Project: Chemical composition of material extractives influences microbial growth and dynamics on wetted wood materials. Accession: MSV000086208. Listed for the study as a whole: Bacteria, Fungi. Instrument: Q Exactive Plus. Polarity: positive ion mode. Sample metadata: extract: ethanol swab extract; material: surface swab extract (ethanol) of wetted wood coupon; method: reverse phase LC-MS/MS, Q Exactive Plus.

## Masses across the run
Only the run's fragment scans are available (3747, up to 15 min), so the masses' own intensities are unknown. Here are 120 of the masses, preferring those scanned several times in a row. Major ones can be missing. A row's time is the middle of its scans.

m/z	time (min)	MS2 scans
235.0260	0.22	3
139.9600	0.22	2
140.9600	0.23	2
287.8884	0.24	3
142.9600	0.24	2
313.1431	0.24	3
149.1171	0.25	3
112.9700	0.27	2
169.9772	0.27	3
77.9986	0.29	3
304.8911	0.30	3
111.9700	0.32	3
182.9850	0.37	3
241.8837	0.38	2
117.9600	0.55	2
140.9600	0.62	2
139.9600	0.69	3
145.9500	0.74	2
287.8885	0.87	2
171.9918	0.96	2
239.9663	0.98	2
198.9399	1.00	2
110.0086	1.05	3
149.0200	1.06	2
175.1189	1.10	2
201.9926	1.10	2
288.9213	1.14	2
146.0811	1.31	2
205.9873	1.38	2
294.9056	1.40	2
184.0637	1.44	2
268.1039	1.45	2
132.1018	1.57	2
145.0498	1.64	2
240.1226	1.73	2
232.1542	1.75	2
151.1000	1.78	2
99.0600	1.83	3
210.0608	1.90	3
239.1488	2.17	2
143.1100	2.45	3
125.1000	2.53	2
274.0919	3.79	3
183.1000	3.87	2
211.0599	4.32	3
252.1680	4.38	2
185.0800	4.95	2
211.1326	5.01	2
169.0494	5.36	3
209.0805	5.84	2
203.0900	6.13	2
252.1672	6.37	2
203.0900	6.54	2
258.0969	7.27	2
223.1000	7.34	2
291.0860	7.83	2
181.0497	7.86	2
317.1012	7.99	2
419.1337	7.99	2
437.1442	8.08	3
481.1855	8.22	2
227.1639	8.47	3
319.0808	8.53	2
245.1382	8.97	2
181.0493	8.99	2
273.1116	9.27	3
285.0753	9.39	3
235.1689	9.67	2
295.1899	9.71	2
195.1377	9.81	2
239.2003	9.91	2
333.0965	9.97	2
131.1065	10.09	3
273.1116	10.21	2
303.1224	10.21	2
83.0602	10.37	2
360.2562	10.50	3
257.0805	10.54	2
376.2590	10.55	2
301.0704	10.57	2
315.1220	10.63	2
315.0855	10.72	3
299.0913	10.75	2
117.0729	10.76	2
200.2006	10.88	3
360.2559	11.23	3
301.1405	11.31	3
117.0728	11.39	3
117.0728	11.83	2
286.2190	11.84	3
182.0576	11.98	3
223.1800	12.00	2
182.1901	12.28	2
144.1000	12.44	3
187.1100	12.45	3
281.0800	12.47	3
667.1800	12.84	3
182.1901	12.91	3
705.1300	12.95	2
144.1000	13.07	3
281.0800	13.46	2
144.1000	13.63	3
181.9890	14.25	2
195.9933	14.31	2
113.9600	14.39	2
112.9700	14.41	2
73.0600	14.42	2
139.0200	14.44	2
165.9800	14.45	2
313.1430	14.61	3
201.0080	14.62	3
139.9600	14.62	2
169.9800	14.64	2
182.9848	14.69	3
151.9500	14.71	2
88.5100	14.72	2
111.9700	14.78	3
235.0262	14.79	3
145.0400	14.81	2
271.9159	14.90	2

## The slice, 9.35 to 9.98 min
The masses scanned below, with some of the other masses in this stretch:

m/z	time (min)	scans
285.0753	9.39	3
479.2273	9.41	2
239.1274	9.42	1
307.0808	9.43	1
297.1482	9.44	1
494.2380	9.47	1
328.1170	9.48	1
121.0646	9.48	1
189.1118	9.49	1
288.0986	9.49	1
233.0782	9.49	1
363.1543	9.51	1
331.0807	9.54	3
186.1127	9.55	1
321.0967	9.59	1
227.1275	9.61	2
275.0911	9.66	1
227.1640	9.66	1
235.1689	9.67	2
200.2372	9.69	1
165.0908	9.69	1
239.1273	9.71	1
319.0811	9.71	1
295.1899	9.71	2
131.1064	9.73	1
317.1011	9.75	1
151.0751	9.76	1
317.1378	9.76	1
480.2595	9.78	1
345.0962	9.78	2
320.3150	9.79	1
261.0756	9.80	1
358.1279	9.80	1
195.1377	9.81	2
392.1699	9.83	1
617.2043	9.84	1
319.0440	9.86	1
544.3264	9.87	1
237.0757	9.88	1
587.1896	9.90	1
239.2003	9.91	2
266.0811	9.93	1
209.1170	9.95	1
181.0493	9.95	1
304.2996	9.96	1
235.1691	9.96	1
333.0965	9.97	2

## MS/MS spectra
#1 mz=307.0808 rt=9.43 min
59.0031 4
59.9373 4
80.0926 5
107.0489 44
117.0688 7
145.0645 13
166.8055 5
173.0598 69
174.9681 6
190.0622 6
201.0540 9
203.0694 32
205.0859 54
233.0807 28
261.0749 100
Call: Not annotated.

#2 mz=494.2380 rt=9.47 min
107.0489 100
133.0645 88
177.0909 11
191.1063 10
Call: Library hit: 1,7-bis(4-hydroxyphenyl)-5-[(2R,3R,4S,5S,6R)-3,4,5-trihydroxy-6-(hydroxymethyl)oxan-2-yl]oxyheptan-3-one; C25H32O9; [M+NH4]+; O=C(CCc1ccc(O)cc1)CC(CCc1ccc(O)cc1)OC1OC(CO)C(O)C(O)C1O. Stereochemistry is not determined. (Phenylpropanoids and polyketides / Diarylheptanoids).
Assigned peaks:
  107.0489 C7H7O+
  133.0645 C9H9O+
  177.0909 C11H13O2+
  191.1063 C12H15O2+

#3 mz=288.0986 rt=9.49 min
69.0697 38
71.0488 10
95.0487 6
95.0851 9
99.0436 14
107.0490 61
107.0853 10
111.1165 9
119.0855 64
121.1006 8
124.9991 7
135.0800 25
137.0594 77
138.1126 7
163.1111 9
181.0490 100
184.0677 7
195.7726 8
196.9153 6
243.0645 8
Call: Fragments with one fitting formula: 111.1165 C8H15+, 69.0697 C5H9+.

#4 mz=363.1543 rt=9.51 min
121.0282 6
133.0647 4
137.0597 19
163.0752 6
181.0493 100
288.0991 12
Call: Unknown.

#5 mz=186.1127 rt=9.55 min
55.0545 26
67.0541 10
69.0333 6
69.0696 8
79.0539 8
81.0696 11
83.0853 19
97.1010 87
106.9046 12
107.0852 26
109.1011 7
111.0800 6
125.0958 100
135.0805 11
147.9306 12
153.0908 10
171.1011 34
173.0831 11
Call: Fragments with one fitting formula: 97.1010 C7H13+, 83.0853 C6H11+, 69.0696 C5H9+, 55.0545 C4H7+.

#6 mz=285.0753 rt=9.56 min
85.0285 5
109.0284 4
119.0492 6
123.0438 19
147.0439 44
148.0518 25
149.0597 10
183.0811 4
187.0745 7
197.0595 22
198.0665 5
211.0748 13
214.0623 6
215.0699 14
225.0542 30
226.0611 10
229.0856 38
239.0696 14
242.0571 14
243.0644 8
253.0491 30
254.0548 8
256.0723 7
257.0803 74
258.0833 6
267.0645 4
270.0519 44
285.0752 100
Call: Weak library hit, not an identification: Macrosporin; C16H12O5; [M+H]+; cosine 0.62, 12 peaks.

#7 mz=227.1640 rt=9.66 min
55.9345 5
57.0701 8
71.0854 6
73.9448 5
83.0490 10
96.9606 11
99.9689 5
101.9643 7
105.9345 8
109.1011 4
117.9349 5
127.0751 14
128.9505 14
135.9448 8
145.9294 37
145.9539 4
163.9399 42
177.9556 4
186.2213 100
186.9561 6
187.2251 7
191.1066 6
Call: Reads as inorganic or metal-containing ion.

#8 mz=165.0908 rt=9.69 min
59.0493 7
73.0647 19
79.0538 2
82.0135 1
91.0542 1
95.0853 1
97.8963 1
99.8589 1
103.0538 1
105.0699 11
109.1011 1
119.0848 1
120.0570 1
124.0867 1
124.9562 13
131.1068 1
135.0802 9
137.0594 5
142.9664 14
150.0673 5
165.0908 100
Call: Fragments with one fitting formula: 59.0493 C3H7O+.

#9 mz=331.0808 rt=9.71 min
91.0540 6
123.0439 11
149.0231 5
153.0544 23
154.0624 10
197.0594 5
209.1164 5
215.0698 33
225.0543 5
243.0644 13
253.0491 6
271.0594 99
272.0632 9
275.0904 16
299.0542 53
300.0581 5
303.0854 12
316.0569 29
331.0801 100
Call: C17H14O7, [M+H]+: 4,6-dihydroxy-2-[(4-hydroxy-3,5-dimethoxyphenyl)methylidene]-1-benzofuran-3-one or an isomer (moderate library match). COc1cc(C=C2Oc3cc(O)cc(O)c3C2=O)cc(OC)c1O.
Assigned peaks:
  91.0540 C7H7+
  149.0231 C8H5O3+
  153.0544 C8H9O3+
  215.0698 C13H11O3+
  243.0644 C14H11O4+ loss of C3H4O3
  253.0491 C15H9O4+ loss of C2H6O3
  271.0594 C15H11O5+ loss of C2H4O2
  275.0904 C15H15O5+ loss of C2O2
  299.0542 C16H11O6+ loss of CH4O
  303.0854 C16H15O6+ loss of CO
  331.0801 C17H15O7+ precursor

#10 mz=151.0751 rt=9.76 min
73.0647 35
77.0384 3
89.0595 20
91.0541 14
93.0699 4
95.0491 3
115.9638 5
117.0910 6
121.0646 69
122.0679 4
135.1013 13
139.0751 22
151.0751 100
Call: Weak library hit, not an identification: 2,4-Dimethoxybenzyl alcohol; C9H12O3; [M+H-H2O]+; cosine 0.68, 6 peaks.

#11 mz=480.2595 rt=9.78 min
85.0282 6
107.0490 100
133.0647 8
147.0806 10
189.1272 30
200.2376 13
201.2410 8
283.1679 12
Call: Neutral formula C25H34O8 ([M+NH4]+); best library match 2-[1,7-bis(4-hydroxyphenyl)heptan-3-yloxy]-6-(hydroxymethyl)oxane-3,4,5-triol, SMILES C1(O)C(CO)OC(OC(CCCCc2ccc(O)cc2)CCc2ccc(O)cc2)C(O)C1O. A positional isomer or stereoisomer could give the same spectrum. Belongs to Phenylpropanoids and polyketides / Diarylheptanoids.
Assigned peaks:
  85.0282 C4H5O2+
  107.0490 C7H7O+
  133.0647 C9H9O+
  147.0806 C10H11O+
  189.1272 C13H17O+
  283.1679 C19H23O2+

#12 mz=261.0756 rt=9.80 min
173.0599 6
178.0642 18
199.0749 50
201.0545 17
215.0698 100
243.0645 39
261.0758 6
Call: No annotation.

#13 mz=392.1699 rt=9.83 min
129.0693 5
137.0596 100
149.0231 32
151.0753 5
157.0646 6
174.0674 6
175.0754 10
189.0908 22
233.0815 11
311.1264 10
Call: Level 3: C20H22O7 | [M+NH4]+ | Nortrachelogenin or isomer | COc1cc(CC2COC(=O)C2(O)Cc2ccc(O)c(OC)c2)ccc1O. (Lignans, neolignans and related compounds > Furanoid lignans).
Assigned peaks:
  129.0693 C10H9+
  137.0596 C8H9O2+
  157.0646 C11H9O+
  175.0754 C11H11O2+
  189.0908 C12H13O2+
  233.0815 C13H13O4+
  311.1264 C19H19O4+

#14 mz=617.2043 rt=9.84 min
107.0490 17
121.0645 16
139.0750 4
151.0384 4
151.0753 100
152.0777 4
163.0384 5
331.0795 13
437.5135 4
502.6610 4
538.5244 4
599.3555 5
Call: No annotation.

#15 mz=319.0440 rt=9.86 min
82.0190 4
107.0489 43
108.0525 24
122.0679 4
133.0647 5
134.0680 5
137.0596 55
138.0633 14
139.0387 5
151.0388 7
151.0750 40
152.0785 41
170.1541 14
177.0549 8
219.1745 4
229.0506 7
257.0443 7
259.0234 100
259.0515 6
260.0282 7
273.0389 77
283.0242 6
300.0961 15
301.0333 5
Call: No annotation.

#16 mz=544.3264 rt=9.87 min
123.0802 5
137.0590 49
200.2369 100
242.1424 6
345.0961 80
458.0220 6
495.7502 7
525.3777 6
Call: No confident match or formula.

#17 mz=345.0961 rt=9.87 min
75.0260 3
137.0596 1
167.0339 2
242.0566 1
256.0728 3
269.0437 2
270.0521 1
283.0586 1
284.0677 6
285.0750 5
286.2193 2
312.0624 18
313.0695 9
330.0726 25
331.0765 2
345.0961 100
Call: [M+H]+ of C18H16O7. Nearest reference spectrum Eupatorin, COc1ccc(-c2cc(=O)c3c(O)c(OC)c(OC)cc3o2)cc1O; the fit is partial, so an isomer is as likely. Compound class: Phenylpropanoids and polyketides > Flavonoids.
Assigned peaks:
  137.0596 C8H9O2+
  285.0750 C16H13O5+ loss of C2H4O2
  313.0695 C17H13O6+ loss of CH4O
  345.0961 C18H17O7+ precursor

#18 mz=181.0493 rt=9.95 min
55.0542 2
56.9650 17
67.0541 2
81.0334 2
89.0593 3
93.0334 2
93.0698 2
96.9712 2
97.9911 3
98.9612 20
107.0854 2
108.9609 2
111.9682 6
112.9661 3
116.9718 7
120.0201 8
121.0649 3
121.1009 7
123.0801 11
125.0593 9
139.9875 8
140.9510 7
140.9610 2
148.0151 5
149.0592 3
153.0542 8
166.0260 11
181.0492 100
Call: Fragments with one fitting formula: 55.0542 C4H7+.

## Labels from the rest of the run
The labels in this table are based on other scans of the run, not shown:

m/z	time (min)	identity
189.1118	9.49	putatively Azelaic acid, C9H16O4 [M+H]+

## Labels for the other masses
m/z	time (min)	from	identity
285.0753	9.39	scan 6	not assigned
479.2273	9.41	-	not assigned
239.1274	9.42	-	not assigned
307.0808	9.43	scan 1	not assigned
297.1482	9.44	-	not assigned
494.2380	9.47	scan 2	putatively 1,7-bis(4-hydroxyphenyl)-5-[(2R,3R,4S,5S,6R)-3,4,5-trihydroxy-6-(hydroxymethyl)oxan-2-yl]oxyheptan-3-one or an isomer, C25H32O9 [M+NH4]+
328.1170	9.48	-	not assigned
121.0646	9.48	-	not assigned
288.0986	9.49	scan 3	not assigned
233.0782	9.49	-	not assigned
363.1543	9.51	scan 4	not assigned
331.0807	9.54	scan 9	tentatively 4,6-dihydroxy-2-[(4-hydroxy-3,5-dimethoxyphenyl)methylidene]-1-benzofuran-3-one or an isomer, C17H14O7 [M+H]+
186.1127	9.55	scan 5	not assigned
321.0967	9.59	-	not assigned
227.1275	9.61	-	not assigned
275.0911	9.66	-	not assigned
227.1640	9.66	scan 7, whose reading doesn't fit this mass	not assigned
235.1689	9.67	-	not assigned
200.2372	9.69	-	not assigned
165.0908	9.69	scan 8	not assigned
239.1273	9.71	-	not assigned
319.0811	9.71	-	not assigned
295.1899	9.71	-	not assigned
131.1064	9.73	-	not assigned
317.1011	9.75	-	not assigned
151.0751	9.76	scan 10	not assigned
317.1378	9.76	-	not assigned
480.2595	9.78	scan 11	putatively 2-[1,7-bis(4-hydroxyphenyl)heptan-3-yloxy]-6-(hydroxymethyl)oxane-3,4,5-triol or an isomer, C25H34O8 [M+NH4]+
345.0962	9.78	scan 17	tentatively Eupatorin or an isomer, C18H16O7 [M+H]+
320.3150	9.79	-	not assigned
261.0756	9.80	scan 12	not assigned
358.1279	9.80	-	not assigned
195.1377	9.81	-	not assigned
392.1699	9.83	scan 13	tentatively Nortrachelogenin or an isomer, C20H22O7 [M+NH4]+
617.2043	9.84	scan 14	not assigned
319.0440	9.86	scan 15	not assigned
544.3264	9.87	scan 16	not assigned
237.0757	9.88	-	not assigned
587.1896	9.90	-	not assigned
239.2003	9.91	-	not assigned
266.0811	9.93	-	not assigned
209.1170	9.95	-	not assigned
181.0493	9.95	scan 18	not assigned
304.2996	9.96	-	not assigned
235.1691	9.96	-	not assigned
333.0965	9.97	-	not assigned